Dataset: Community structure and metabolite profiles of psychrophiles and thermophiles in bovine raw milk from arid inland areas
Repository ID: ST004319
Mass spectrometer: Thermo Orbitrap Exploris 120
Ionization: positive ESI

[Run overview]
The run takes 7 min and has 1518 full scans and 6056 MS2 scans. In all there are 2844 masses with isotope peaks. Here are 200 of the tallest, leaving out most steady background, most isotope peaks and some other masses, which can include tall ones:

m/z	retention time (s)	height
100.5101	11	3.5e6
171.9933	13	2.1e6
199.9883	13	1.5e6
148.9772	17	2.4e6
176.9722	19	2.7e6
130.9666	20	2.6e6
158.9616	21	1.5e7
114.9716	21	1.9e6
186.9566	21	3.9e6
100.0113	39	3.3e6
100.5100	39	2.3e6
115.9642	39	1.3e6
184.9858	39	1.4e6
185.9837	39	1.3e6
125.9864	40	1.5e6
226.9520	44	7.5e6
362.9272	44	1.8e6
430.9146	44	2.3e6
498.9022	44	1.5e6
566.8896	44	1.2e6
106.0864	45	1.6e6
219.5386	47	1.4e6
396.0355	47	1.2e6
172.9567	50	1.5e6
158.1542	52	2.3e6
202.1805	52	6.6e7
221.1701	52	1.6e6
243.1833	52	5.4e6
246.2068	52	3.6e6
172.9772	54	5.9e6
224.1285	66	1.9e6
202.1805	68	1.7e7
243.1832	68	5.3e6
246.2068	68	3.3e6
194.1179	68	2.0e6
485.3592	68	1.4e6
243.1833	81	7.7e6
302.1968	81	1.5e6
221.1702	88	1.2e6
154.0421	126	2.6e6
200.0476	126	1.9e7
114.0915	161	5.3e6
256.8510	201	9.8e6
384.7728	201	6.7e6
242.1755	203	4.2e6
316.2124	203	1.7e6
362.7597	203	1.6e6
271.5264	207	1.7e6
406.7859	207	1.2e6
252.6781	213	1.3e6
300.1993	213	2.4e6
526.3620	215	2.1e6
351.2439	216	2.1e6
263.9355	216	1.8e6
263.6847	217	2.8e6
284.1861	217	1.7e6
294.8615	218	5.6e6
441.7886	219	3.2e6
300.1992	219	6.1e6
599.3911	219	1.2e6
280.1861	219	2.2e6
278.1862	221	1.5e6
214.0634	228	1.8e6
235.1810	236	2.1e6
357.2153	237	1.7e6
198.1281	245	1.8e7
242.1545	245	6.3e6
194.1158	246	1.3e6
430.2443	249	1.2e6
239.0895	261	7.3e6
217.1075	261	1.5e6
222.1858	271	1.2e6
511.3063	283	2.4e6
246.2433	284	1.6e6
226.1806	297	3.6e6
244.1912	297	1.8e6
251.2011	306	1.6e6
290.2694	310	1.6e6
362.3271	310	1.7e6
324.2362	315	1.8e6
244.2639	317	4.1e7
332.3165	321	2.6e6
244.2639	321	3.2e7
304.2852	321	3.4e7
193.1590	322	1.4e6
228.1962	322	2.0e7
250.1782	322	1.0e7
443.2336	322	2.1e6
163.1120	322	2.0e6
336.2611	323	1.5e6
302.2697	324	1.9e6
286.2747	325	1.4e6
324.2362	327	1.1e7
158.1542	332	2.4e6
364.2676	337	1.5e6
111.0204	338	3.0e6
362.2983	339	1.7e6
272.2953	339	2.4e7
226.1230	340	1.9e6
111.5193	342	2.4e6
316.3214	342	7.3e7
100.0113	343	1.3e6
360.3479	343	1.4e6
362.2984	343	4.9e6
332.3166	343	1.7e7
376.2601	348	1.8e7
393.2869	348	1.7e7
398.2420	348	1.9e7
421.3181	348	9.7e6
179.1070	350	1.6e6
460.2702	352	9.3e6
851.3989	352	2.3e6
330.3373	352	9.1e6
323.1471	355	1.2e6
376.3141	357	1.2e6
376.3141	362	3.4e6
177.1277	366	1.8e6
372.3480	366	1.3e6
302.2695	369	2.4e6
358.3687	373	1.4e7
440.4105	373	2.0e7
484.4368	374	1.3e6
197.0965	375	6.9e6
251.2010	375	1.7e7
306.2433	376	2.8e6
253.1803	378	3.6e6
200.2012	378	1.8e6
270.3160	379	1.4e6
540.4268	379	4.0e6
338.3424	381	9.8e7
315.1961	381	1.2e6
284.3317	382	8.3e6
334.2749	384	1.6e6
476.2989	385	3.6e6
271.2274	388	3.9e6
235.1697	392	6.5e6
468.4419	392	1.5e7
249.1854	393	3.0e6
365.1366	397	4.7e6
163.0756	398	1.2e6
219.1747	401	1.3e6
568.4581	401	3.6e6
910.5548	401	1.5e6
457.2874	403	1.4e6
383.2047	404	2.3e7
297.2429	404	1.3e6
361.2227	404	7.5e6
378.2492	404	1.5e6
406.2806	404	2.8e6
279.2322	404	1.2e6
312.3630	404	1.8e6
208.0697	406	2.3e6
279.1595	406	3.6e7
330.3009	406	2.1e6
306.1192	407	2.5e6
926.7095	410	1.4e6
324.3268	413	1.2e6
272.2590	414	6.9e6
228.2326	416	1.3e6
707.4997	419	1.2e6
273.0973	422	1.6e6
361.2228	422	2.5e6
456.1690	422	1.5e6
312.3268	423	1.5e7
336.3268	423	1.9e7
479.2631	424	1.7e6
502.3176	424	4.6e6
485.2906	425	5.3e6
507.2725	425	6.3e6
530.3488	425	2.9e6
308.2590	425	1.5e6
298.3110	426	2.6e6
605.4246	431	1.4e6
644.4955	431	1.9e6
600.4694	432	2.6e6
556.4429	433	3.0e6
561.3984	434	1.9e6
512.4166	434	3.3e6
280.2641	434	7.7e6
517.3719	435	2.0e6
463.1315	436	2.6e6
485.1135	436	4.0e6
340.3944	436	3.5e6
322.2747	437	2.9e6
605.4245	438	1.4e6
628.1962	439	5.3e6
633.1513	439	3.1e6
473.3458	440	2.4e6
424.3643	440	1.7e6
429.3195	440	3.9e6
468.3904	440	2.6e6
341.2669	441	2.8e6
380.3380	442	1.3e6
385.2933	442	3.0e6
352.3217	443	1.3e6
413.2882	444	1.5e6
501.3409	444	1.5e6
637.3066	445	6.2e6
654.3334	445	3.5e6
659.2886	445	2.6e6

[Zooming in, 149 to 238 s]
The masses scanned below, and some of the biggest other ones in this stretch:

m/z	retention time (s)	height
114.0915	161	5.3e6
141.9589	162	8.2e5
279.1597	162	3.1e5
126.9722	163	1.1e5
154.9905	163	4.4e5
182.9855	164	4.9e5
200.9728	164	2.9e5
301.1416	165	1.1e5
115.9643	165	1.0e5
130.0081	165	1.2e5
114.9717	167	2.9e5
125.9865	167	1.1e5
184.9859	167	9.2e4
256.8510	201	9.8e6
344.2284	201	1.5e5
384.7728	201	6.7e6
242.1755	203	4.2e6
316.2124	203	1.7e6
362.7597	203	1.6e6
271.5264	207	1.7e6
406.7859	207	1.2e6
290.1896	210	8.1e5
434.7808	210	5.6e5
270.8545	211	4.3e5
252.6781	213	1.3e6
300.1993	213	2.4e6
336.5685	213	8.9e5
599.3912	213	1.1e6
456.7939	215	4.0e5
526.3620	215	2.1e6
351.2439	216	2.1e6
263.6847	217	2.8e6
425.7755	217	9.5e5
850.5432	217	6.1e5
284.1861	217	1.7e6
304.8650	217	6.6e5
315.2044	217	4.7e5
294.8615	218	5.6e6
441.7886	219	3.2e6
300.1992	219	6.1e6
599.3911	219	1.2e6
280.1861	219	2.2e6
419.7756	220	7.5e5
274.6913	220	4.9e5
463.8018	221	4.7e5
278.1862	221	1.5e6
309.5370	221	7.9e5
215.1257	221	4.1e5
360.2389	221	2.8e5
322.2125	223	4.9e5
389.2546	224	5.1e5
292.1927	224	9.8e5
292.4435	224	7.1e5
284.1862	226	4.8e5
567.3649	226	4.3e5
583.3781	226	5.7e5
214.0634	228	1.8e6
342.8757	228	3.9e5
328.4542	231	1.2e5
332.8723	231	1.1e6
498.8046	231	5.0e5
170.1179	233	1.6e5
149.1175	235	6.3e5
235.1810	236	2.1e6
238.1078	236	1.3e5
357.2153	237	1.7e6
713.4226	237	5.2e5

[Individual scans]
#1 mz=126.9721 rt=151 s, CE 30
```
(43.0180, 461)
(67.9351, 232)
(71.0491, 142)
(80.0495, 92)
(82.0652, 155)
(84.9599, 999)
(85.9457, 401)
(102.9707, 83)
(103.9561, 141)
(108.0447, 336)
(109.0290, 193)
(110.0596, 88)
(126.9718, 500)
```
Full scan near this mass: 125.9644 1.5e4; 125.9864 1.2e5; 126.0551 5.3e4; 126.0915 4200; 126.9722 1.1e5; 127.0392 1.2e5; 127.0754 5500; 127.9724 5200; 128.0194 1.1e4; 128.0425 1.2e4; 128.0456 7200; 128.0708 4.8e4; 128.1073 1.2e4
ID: Likely inorganic or metal-containing ion. (p = 0.80) The spectrum may be mixed.

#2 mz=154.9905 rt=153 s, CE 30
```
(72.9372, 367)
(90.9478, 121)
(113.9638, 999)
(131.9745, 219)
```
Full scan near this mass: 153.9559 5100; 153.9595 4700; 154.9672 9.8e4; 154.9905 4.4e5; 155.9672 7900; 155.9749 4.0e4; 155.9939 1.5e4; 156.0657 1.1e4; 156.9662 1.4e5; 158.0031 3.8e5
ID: Likely inorganic or metal-containing ion. (p = 0.80)

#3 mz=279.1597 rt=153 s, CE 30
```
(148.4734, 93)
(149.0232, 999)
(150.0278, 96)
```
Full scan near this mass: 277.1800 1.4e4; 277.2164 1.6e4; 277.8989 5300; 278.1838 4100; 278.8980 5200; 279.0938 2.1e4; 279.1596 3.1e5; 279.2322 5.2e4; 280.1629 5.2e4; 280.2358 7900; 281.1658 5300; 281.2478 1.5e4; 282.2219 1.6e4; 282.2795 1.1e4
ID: C16H23O4+; most likely C16H22O4 as [M+H]+. No structure assigned. (p = 0.71). Likely class: Benzene and substituted derivatives. This scan alone may not settle the call.
Structure candidates for C16H22O4 [M+H]+, most likely first:
  Dibutyl phthalate, CCCCOC(=O)c1ccccc1C(=O)OCCCC 0.39
  Diisobutyl phthalate, CC(C)COC(=O)c1ccccc1C(=O)OCC(C)C 0.04
  none of these 0.57
Annotated peaks:
  m/z 149.0232 C8H5O3+

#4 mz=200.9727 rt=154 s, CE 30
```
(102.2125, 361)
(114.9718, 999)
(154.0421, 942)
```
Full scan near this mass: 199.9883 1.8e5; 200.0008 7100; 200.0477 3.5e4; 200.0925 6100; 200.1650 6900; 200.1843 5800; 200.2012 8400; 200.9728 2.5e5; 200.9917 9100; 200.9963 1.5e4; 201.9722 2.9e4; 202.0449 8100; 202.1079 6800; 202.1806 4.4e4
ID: Likely inorganic or metal-containing ion. This scan alone may not settle the call. (p = 0.78)

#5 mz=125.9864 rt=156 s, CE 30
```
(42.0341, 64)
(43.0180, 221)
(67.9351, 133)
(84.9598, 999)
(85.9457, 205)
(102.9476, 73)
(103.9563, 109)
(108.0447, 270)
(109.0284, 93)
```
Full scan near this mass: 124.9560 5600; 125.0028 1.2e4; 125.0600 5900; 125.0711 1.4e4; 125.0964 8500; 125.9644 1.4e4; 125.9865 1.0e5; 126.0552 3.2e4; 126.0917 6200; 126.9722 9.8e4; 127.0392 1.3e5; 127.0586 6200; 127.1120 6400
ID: Likely inorganic or metal-containing ion. (p = 0.80)

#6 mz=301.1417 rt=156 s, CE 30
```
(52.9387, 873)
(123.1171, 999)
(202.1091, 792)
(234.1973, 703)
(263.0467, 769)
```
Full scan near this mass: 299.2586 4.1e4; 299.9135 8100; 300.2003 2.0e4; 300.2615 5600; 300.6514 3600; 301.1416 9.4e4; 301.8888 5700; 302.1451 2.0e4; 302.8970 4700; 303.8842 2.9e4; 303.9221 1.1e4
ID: Composition C16H22NaO4+; not identified further. Another ion of the same compound would help confirm this. Some main peaks are unassigned, so the spectrum may be mixed.

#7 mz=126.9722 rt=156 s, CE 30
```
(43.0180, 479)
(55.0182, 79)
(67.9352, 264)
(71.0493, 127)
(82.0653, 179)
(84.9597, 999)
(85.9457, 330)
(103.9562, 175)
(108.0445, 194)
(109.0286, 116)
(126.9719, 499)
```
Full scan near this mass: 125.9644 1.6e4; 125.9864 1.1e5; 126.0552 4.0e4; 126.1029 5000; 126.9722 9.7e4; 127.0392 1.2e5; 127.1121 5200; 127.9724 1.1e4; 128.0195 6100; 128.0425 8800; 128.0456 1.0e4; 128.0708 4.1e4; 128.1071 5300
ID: Likely inorganic or metal-containing ion. (p = 0.80) The spectrum may be mixed.

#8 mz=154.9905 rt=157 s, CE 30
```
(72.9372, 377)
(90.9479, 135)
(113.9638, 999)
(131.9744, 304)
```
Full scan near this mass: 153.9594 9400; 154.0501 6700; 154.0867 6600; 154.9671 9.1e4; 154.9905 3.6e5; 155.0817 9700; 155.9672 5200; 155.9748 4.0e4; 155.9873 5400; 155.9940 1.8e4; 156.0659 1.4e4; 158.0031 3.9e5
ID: Likely inorganic or metal-containing ion. (p = 0.80)

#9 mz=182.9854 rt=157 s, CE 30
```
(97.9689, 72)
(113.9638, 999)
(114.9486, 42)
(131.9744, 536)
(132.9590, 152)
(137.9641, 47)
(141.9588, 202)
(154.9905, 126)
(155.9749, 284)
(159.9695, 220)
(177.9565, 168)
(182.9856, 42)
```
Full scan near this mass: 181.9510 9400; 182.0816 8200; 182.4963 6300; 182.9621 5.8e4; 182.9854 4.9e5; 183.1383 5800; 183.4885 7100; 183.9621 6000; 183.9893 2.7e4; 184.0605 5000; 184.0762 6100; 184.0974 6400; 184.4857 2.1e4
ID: Likely inorganic or metal-containing ion. (p = 0.80)

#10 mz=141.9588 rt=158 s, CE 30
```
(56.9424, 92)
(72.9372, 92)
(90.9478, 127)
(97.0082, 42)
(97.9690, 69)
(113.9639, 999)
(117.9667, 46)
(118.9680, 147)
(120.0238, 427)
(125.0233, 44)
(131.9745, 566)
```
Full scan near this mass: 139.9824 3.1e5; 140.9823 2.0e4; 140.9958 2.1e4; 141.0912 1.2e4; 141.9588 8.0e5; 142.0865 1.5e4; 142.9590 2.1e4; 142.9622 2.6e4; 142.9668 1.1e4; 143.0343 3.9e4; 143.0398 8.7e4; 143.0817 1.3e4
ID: Likely inorganic or metal-containing ion. (p = 0.80)

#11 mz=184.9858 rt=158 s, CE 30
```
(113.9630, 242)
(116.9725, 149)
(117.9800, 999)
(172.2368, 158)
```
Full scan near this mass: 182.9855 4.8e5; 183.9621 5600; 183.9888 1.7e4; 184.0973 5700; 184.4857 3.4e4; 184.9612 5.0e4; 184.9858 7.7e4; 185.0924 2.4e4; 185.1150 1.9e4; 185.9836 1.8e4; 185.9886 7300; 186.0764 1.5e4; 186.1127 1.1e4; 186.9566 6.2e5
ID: Likely inorganic or metal-containing ion. This scan alone may not settle the call. (p = 0.78) The spectrum may be mixed.

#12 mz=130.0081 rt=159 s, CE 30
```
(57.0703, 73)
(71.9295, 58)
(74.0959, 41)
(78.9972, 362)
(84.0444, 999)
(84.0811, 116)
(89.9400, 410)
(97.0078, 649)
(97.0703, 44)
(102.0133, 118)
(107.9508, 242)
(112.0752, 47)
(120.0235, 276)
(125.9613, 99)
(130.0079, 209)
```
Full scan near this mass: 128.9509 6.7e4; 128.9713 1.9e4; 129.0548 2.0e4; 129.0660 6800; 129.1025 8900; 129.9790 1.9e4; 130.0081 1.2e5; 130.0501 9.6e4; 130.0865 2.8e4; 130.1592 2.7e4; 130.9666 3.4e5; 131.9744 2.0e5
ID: Likely aluminium adduct ion: AlC3H5NO3+. (p = 0.52) The spectrum may be mixed.

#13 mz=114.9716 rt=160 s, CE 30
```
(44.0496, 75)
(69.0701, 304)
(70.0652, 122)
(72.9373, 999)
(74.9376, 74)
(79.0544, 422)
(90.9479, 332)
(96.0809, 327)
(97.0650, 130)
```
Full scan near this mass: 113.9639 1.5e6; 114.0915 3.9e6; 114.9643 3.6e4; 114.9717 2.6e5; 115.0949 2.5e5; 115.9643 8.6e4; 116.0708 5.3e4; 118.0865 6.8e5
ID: Likely inorganic or metal-containing ion. This scan alone may not settle the call. (p = 0.78) The spectrum may be mixed.

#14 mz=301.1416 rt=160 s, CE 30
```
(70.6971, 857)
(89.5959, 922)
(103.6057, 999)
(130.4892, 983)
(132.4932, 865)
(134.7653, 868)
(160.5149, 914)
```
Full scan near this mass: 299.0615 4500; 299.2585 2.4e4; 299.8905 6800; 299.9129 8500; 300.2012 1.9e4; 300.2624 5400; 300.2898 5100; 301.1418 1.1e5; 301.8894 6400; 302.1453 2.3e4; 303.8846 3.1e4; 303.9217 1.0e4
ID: Composition C16H22NaO4+; not identified further. Another ion of the same compound would help confirm this. Some main peaks are unassigned, so the spectrum may be mixed.

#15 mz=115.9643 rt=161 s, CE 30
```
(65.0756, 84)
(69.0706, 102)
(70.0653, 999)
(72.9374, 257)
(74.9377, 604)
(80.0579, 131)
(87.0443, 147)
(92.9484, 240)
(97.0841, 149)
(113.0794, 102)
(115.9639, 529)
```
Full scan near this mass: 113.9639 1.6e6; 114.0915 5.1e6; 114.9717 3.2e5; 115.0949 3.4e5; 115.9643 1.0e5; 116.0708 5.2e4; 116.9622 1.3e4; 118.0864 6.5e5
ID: Likely inorganic or metal-containing ion. This scan alone may not settle the call. (p = 0.78) The spectrum may be mixed.

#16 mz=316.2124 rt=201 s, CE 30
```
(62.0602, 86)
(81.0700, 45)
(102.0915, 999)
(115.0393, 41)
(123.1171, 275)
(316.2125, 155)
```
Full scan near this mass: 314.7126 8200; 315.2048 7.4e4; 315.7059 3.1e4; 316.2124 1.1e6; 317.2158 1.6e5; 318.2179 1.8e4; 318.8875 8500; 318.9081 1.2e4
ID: C16H30NO5+; most likely C16H29NO5 as [M+H]+. No structure assigned. (p = 0.91). Likely class: Fatty Acyls.
Structure candidates for C16H29NO5 [M+H]+, most likely first:
  COC(=O)CCC(=O)OCCN1C(C)(C)CC(O)CC1(C)C 0.11
  CC1(C)CC(OC(=O)CCCC(=O)O)CC(C)(C)N1CCO (in silico) 0.03
  COC(=O)CCC(=O)OC1CC(C)(C)N(CCO)C(C)(C)C1 (in silico) 0.03
  none of these 0.83
Annotated peaks:
  m/z 316.2125 C16H30NO5+ (precursor)
  m/z 123.1171 C9H15+
  m/z 115.0393 C5H7O3+
  m/z 102.0915 C5H12NO+
  m/z 81.0700 C6H9+
  m/z 62.0602 C2H8NO+

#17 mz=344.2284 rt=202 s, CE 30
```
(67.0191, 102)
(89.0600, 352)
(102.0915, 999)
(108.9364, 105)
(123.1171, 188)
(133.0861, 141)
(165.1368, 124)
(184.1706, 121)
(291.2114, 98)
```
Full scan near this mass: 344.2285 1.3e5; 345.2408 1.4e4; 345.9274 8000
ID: Composition C14H34NO8+; not identified further. (p = 0.98). Likely class: Organooxygen compounds.
Annotated peaks:
  m/z 184.1706 C11H22NO+
  m/z 133.0861 C6H13O3+
  m/z 123.1171 C9H15+
  m/z 89.0600 C4H9O2+

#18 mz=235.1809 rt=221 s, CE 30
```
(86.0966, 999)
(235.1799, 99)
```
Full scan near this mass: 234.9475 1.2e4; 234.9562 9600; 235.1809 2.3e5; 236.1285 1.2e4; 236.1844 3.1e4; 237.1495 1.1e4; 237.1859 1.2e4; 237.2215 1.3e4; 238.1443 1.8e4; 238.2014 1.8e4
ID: C14H23N2O+; most likely C14H22N2O as [M+H]+. No structure assigned. This scan alone may not settle the call. (p = 0.89).
Annotated peaks:
  m/z 235.1799 C14H23N2O+ (precursor)
  m/z 86.0966 C5H12N+

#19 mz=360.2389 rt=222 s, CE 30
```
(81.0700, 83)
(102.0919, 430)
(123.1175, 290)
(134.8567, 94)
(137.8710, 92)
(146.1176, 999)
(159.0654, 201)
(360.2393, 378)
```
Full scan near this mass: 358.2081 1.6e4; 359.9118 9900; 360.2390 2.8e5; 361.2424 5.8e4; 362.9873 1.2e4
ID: Composition C18H34NO6+; not identified further. (p = 0.99).
Annotated peaks:
  m/z 360.2393 C18H34NO6+ (precursor)
  m/z 159.0654 C7H11O4+
  m/z 146.1176 C7H16NO2+
  m/z 123.1175 C9H15+
  m/z 102.0919 C5H12NO+
  m/z 81.0700 C6H9+

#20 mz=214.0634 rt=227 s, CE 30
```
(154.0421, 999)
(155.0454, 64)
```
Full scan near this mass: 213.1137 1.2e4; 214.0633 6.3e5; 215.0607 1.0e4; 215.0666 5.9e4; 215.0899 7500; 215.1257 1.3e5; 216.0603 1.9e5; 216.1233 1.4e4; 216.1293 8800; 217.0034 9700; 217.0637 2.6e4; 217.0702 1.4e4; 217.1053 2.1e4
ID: C10H13ClNO2+; most likely C10H12ClNO2 as [M+H]+. No structure assigned. (p = 1.00).
Annotated peaks:
  m/z 154.0421 C8H9ClN+ loss of C2H4O2

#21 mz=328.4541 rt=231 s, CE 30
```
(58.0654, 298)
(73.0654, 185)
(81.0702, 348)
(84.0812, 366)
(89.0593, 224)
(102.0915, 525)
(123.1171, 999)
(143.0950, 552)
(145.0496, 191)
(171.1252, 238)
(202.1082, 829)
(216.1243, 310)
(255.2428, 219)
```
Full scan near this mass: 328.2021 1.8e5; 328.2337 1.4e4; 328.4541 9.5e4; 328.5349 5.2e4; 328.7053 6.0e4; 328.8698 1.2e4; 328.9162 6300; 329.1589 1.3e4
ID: No annotation. The spectrum may be mixed.

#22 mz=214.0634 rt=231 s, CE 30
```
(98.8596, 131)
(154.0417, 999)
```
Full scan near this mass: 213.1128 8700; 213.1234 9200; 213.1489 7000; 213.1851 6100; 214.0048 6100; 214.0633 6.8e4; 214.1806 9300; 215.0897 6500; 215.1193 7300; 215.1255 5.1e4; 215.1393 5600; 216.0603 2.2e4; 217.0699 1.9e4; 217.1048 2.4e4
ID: C10H13ClNO2+; most likely C10H12ClNO2 as [M+H]+. No structure assigned. This scan alone may not settle the call. (p = 0.93).
Annotated peaks:
  m/z 154.0417 C8H9ClN+ loss of C2H4O2

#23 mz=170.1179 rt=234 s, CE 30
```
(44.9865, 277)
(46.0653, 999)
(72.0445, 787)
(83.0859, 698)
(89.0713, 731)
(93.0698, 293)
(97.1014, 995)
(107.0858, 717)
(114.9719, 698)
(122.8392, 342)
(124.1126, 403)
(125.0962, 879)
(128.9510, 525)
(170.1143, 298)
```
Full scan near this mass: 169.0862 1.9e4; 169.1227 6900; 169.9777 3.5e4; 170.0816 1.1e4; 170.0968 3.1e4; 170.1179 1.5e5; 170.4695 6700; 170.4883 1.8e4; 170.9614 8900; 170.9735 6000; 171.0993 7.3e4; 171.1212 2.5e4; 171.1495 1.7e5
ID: Composition C9H16NO2+; not identified further. (p = 1.00).
Annotated peaks:
  m/z 125.0962 C8H13O+ loss of CH3NO
  m/z 124.1126 C8H14N+ loss of CH2O2
  m/z 107.0858 C8H11+ loss of CH5NO2
  m/z 97.1014 C7H13+ loss of C2H3NO2
  m/z 93.0698 C7H9+ loss of C2H7NO2
  m/z 83.0859 C6H11+ loss of C3H5NO2
  m/z 72.0445 C3H6NO+ loss of C6H10O
  m/z 46.0653 C2H8N+

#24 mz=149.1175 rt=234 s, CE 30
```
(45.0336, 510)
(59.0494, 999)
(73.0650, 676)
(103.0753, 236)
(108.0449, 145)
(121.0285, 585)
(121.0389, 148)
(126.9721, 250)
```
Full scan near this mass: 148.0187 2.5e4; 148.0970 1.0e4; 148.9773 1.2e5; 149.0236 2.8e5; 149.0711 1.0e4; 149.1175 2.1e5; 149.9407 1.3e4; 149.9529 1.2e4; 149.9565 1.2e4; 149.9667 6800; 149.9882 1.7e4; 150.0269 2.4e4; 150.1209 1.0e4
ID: C7H17O3+; most likely C7H16O3 as [M+H]+. No structure assigned. (p = 0.99). Likely class: Organooxygen compounds.
Structure candidates for C7H16O3 [M+H]+, most likely first:
  1-ethoxy-2-(2-methoxyethoxy)ethane, CCOCCOCCOC 0.46
  none of these 0.54
Annotated peaks:
  m/z 103.0753 C5H11O2+ loss of C2H6O
  m/z 73.0650 C4H9O+ loss of C3H8O2
  m/z 59.0494 C3H7O+ loss of C4H10O2
  m/z 45.0336 C2H5O+

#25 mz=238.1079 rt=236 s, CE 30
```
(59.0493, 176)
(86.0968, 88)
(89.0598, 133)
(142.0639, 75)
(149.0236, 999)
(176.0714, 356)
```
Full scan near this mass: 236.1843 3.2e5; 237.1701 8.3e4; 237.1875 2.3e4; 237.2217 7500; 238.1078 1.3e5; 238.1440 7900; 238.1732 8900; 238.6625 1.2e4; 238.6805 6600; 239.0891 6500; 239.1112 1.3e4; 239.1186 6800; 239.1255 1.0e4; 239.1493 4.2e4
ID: Best ion formula, uncertain: C12H16NO4+. (p = 0.77).
Annotated peaks:
  m/z 176.0714 C10H10NO2+ loss of C2H6O2
  m/z 149.0236 C8H5O3+ loss of C4H11NO
  m/z 89.0598 C4H9O2+
  m/z 86.0968 C5H12N+
  m/z 59.0493 C3H7O+

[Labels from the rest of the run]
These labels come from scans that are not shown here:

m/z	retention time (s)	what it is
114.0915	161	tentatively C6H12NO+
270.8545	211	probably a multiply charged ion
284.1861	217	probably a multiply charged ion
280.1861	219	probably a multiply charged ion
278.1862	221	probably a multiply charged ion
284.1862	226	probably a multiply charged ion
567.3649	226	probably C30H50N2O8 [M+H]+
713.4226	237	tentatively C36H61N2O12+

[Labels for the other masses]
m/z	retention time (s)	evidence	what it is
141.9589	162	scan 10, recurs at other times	probably an inorganic or metal-containing ion (perhaps background, or a peak's tail)
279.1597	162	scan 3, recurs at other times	probably C16H22O4 [M+H]+ (perhaps background, or a peak's tail)
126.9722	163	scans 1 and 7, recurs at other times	probably an inorganic or metal-containing ion (perhaps background, or a peak's tail)
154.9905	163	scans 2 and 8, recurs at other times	probably an inorganic or metal-containing ion (perhaps background, or a peak's tail)
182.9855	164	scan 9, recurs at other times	probably an inorganic or metal-containing ion (perhaps background, or a peak's tail)
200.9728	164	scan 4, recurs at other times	probably an inorganic or metal-containing ion (perhaps background, or a peak's tail)
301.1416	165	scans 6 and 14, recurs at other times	probably C16H22NaO4+ (the spectrum may be mixed) (perhaps background, or a peak's tail)
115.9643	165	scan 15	probably an inorganic or metal-containing ion
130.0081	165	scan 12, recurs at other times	probably an aluminium adduct ion (perhaps background, or a peak's tail)
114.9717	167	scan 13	probably an inorganic or metal-containing ion
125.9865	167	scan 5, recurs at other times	probably an inorganic or metal-containing ion (perhaps background, or a peak's tail)
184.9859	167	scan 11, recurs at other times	probably an inorganic or metal-containing ion (perhaps background, or a peak's tail)
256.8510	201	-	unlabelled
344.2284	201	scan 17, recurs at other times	C14H34NO8+ (perhaps background, or a peak's tail)
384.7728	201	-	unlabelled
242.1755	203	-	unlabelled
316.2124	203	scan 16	probably C16H29NO5 [M+H]+
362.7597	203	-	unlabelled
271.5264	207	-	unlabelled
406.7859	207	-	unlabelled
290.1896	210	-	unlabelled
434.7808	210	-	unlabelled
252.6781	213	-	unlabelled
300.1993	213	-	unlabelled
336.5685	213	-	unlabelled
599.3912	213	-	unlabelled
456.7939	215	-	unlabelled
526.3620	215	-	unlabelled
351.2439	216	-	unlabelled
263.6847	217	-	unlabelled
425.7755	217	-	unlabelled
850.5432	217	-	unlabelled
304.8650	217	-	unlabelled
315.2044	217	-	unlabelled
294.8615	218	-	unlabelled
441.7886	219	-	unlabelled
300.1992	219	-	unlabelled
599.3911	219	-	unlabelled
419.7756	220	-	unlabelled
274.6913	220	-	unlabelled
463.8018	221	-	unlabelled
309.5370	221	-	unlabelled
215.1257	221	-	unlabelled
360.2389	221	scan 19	C18H34NO6+
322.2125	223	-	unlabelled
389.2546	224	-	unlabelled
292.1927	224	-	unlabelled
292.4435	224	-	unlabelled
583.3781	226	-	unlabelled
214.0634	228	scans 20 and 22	probably C10H12ClNO2 [M+H]+
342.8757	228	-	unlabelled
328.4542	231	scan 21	unlabelled
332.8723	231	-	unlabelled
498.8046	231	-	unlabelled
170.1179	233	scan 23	C9H16NO2+
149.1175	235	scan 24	probably C7H16O3 [M+H]+
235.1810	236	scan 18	probably C14H22N2O [M+H]+
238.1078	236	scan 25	tentatively C12H16NO4+
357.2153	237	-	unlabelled